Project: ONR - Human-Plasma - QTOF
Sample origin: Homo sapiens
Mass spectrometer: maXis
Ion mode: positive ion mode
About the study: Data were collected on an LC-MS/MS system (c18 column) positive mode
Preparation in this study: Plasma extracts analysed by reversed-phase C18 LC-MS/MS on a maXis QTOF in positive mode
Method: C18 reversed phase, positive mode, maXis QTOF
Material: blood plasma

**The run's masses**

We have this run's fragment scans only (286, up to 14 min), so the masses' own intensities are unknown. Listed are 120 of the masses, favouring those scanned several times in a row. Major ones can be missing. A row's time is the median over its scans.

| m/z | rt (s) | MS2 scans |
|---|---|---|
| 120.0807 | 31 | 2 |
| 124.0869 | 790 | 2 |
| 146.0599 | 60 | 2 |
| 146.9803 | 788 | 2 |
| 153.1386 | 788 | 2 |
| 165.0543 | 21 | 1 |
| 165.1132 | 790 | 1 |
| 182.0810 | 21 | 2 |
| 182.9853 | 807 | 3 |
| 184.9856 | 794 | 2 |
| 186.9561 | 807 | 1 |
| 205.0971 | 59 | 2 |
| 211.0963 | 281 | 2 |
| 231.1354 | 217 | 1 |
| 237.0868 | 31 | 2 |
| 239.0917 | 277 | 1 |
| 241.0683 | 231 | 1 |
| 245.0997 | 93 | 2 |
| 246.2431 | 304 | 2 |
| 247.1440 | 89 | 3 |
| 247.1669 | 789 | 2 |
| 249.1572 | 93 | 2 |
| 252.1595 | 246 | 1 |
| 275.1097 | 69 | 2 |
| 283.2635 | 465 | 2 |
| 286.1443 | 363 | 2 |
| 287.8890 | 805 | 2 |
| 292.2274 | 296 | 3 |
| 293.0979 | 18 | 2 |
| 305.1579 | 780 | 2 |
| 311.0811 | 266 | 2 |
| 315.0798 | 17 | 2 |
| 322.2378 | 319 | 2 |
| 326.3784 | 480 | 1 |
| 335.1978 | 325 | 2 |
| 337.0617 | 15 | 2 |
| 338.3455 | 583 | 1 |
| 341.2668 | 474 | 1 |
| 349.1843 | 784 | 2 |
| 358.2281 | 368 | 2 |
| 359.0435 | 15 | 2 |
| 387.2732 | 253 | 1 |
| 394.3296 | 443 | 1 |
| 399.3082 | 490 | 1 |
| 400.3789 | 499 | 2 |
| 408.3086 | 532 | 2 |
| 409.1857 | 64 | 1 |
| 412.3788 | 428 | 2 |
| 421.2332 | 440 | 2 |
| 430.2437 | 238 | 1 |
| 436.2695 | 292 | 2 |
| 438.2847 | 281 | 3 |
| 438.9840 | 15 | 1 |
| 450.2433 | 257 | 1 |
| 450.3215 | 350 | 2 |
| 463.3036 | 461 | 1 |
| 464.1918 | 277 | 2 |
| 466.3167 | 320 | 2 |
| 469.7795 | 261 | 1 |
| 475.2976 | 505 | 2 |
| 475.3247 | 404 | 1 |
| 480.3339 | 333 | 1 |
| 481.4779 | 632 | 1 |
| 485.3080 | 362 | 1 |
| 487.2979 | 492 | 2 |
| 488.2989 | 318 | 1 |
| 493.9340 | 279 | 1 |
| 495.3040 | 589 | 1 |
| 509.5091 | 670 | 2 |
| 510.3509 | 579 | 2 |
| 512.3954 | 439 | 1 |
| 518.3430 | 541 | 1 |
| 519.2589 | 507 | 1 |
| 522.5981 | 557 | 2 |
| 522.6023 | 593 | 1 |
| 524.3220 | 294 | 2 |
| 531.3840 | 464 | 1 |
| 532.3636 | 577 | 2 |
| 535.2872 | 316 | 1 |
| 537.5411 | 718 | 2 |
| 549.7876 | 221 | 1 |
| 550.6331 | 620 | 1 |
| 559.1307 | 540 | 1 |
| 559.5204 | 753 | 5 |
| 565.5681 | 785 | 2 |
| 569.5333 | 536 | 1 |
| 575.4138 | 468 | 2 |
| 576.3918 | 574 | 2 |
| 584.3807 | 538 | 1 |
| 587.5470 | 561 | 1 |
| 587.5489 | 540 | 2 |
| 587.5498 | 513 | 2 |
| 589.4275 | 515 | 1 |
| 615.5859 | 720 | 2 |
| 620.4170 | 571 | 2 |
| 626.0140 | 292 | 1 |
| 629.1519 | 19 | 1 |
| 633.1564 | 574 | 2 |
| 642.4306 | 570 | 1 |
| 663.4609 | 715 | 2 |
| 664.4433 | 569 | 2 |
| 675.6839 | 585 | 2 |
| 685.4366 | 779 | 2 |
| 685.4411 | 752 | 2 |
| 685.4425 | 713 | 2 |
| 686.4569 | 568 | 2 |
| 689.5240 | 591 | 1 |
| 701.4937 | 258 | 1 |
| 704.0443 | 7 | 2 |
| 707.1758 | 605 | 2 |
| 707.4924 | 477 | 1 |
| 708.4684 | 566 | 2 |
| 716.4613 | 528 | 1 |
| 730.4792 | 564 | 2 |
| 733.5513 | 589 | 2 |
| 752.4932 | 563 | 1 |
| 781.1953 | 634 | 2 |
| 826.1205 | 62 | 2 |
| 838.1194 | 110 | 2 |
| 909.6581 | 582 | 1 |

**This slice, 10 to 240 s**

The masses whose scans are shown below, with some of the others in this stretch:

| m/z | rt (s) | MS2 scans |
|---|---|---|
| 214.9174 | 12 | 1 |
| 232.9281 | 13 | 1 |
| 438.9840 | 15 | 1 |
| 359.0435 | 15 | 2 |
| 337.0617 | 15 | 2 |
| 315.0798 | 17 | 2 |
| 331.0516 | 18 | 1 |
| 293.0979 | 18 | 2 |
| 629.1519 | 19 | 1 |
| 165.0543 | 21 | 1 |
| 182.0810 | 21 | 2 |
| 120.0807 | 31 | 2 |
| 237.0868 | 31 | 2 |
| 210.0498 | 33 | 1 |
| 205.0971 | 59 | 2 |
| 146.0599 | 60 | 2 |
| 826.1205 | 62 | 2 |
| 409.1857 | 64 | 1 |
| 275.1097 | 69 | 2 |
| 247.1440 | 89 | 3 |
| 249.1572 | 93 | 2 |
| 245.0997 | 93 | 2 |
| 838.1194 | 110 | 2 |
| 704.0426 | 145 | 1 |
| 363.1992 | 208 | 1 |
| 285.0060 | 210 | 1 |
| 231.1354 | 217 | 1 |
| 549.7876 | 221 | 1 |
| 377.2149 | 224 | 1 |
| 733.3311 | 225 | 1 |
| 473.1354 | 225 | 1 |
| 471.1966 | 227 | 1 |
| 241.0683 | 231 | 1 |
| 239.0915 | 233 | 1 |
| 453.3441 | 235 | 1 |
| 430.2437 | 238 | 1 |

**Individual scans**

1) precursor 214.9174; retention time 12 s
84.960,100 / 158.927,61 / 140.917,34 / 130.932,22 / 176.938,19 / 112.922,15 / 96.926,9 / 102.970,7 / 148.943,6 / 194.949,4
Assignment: Likely inorganic or metal-containing ion. (p = 0.80)

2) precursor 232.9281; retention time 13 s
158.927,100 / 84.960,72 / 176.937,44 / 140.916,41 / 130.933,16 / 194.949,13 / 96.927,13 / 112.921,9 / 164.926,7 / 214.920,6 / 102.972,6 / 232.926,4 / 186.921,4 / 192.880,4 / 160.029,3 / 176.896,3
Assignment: Likely inorganic or metal-containing ion. (p = 0.80)

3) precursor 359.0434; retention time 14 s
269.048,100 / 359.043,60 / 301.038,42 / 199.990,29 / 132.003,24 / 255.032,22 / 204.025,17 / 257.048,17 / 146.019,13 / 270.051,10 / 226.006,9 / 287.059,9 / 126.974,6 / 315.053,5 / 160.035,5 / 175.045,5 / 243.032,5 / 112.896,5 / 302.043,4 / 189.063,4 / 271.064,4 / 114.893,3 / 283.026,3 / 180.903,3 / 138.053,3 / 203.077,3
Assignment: Candidate ion formulas, none certain: C9H12N4NaO10+, score 0.15.

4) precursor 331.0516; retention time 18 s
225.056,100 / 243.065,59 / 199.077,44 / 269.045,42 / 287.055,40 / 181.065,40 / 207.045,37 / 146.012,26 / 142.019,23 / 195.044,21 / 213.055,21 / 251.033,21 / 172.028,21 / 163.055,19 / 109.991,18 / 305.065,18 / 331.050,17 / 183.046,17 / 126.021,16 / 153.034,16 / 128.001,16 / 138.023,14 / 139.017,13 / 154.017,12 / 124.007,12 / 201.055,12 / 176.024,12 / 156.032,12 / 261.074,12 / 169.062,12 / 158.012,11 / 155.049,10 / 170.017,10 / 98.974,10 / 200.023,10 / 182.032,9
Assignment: Likely calcium adduct ion: CaC12H19O6S+. (p = 0.72)

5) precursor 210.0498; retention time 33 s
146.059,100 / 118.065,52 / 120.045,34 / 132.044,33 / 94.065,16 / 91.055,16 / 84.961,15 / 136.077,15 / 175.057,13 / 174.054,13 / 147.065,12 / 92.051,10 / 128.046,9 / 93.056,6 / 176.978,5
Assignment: Not annotated.

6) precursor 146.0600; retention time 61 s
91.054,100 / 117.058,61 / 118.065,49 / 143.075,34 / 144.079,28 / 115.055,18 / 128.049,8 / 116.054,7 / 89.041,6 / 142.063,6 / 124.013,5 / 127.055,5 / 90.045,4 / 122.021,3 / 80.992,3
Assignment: The ion is C9H8NO+. This scan alone may not settle the call. (p = 0.98).
Fragment ions:
91.054 = C7H7+ (C2HNO lost)
117.058 = C8H7N+•
118.065 = C8H8N+ (CO lost)
128.049 = C9H6N+ (H2O lost)

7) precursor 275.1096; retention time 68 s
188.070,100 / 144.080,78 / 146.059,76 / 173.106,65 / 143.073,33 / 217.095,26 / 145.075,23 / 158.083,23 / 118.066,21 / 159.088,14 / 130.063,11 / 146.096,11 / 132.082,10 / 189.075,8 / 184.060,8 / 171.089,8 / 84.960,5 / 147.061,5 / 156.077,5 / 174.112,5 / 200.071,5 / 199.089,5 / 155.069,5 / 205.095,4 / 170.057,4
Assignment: Small ions: 156.077 C6H10N3O2+, 145.075 C9H9N2+.

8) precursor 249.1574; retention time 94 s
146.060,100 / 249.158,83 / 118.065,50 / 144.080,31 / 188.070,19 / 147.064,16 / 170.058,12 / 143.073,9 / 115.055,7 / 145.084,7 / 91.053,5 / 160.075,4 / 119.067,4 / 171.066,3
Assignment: The ion is C12H22N2NaO2+. This ion alone may not settle the call.

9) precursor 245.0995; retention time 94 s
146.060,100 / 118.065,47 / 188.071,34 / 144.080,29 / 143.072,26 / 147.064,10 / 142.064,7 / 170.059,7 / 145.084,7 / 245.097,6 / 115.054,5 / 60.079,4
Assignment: Small ions: 118.065 C8H8N+, 115.054 C9H7+.

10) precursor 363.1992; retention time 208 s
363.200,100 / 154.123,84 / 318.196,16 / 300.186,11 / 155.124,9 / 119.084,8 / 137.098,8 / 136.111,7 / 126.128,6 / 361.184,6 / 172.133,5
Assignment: Small ions: 172.133 C9H18NO2+, 154.123 C9H16NO+, 136.111 C9H14N+, 126.128 C8H16N+.

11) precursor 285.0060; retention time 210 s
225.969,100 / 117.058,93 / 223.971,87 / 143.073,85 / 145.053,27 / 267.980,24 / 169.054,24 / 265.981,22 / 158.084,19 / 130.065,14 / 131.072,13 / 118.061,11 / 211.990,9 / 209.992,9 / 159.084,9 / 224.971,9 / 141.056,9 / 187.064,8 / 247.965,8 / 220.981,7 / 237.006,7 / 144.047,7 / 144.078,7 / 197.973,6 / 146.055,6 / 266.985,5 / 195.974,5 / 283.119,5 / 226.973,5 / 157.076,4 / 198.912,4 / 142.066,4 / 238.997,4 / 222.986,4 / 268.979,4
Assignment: Likely metal adduct ion. (p = 0.60)

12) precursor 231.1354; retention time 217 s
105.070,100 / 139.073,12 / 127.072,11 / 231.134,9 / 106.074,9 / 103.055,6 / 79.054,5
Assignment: C11H15N6+; most likely C11H14N6 as [M+H]+. No structure assigned. (p = 0.79). Likely class: Benzene and substituted derivatives.
Fragment ions:
79.054 = C6H7+
231.134 = C11H15N6+ (precursor)
Possible structures for C11H14N6 [M+H]+ (probability):
2-N-[(2-methylphenyl)methyl]-1,3,5-triazine-2,4,6-triamine, Cc1ccccc1CNc1nc(N)nc(N)n1 50%
2-N-[(4-methylphenyl)methyl]-1,3,5-triazine-2,4,6-triamine, Cc1ccc(CNc2nc(N)nc(N)n2)cc1 4%
something else 46%

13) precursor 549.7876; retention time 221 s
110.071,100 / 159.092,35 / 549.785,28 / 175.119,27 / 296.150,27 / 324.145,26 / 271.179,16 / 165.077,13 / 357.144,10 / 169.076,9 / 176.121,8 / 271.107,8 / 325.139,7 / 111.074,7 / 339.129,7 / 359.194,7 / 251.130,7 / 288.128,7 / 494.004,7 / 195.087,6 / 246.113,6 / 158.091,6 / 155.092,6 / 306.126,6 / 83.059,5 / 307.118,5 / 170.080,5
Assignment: Small ions: 159.092 C10H11N2+, 158.091 C6H12N3O2+, 110.071 C5H8N3+. Commonly read as 159.092 (tryptophan immonium), 110.071 (histidine immonium), though other structures fit.

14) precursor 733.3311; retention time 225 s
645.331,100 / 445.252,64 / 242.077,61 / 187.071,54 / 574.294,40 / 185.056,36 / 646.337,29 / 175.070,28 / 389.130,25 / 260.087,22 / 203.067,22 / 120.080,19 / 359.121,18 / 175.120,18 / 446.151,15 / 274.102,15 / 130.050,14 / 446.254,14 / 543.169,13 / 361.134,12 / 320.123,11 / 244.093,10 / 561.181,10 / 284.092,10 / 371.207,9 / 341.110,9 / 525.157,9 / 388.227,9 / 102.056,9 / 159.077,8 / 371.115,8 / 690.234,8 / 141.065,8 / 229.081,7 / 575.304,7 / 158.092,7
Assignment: Small ions: 158.092 C6H12N3O2+, 141.065 C6H9N2O2+, 130.050 C5H8NO3+, 120.080 C8H10N+. Commonly read as 120.080 (phenylalanine immonium), though other structures fit.

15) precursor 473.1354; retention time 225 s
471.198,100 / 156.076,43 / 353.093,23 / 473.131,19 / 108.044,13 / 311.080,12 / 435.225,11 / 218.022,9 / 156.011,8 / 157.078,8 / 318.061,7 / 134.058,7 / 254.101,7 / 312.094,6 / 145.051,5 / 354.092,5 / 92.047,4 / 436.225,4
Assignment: C18H25N4O9S+; most likely C18H24N4O9S as [M+H]+. No structure assigned.

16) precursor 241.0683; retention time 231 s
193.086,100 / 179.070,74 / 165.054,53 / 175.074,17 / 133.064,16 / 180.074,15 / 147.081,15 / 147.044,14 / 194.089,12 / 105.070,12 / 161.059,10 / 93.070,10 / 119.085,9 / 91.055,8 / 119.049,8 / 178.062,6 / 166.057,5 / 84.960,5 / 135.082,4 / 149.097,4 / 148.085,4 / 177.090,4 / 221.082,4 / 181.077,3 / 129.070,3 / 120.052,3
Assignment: Small ions: 91.055 C7H7+.

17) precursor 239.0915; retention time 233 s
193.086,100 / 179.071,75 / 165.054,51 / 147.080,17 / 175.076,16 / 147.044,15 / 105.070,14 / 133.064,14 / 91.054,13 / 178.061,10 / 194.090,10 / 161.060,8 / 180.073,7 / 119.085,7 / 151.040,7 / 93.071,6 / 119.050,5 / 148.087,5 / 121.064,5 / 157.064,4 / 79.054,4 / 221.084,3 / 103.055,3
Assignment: C12H15O5+; most likely C12H14O5 as [M+H]+. No structure assigned. (p = 0.78).
Fragment ions:
91.054 = C7H7+
105.070 = C8H9+
119.085 = C9H11+
121.064 = C8H9O+
133.064 = C9H9O+
147.044 = C9H7O2+ (C3H8O3 lost)
147.080 = C10H11O+ (C2H4O4 lost)
151.040 = C8H7O3+ (C4H8O2 lost)
161.060 = C10H9O2+ (C2H6O3 lost)
165.054 = C9H9O3+ (C3H6O2 lost)
178.061 = C10H10O3+•
179.071 = C10H11O3+ (C2H4O2 lost)
193.086 = C11H13O3+ (CH2O2 lost)
Possible structures for C12H14O5 [M+H]+ (probability):
3-carboxy-4-methyl-5-propylene-2-furanpropanoic acid, CC=Cc1oc(CCC(=O)O)c(C(=O)O)c1C 35%
3,4-dimethyl-5-carboxyethyl-2-furanacrylic acid, Cc1c(C=CC(=O)O)oc(CCC(=O)O)c1C 5%
something else 60%

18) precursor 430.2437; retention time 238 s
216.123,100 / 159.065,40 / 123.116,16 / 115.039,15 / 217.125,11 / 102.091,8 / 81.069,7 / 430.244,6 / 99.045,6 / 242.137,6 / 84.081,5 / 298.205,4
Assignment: Likely COC(=O)CCC(=O)OCCN1C(C)(C)CC(OC(=O)CCC(=O)OC)CC1(C)C (C21H35NO8, [M+H]+). (p = 0.78). Likely class: Carboxylic acids and derivatives.
Fragment ions:
81.069 = C6H9+
84.081 = C5H10N+ tetrahydropyridinium (piperidine type)
99.045 = C5H7O2+
102.091 = C5H12NO+
115.039 = C5H7O3+ from *C(=O)CCC(=O)OC
123.116 = C9H15+
159.065 = C7H11O4+ from *CCOC(=O)CCC(=O)OC
216.123 = C10H18NO4+
242.137 = C12H20NO4+
430.244 = C21H36NO8+ (precursor)
Possible structures for C21H35NO8 [M+H]+ (probability):
COC(=O)CCC(=O)OCCN1C(C)(C)CC(OC(=O)CCC(=O)OC)CC1(C)C 78%
something else 22%

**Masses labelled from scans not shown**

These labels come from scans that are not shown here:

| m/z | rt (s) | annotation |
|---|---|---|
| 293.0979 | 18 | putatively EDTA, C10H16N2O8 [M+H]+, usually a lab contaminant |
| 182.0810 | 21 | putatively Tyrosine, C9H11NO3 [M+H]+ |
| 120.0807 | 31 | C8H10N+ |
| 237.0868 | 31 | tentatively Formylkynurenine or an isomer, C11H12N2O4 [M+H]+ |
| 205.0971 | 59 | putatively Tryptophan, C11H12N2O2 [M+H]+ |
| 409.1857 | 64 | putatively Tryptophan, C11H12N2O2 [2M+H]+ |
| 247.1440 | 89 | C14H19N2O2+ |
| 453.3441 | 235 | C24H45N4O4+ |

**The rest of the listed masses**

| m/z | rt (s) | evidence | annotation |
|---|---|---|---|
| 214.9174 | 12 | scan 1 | probably an inorganic or metal-containing ion |
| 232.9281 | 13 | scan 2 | probably an inorganic or metal-containing ion |
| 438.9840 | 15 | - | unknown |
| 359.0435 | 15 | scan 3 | unknown |
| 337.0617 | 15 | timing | probably [M+2Na-H]+ of the molecule that gives 293.0979 (putatively EDTA), usually a lab contaminant |
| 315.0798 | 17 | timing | probably [M+Na]+ of the molecule that gives 293.0979 (putatively EDTA), usually a lab contaminant |
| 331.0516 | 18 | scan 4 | probably a calcium adduct ion |
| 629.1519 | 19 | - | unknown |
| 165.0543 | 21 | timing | probably [M+H-NH3]+ of the molecule that gives 182.0810 (putatively Tyrosine) |
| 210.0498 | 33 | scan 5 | unknown |
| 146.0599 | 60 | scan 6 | probably C9H8NO+ |
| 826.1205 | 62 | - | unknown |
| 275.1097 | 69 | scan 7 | unknown |
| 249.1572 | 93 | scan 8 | probably C12H22N2NaO2+ |
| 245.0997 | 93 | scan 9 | unknown |
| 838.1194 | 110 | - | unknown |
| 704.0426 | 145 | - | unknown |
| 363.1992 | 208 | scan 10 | unknown |
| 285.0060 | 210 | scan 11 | probably a metal adduct ion |
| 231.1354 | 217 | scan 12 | probably C11H14N6 [M+H]+ |
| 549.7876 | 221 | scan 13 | unknown |
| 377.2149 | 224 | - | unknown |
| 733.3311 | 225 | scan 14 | unknown |
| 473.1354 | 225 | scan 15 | probably C18H24N4O9S [M+H]+ |
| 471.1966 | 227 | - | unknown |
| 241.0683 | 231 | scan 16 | unknown |
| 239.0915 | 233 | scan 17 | probably C12H14O5 [M+H]+ |
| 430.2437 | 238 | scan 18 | likely COC(=O)CCC(=O)OCCN1C(C)(C)CC(OC(=O)CCC(=O)OC)CC1(C)C, C21H35NO8 [M+H]+, usually a lab contaminant |

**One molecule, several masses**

- At 18 s, 3 masses probably come from one molecule, putatively EDTA (C10H16N2O8), usually a lab contaminant: 293.0979 [M+H]+, 315.0798 [M+Na]+ and 337.0617 [M+2Na-H]+.
- At 21 s, 2 masses probably come from one molecule, putatively Tyrosine (C9H11NO3): 182.0810 [M+H]+ and 165.0543 [M+H-NH3]+.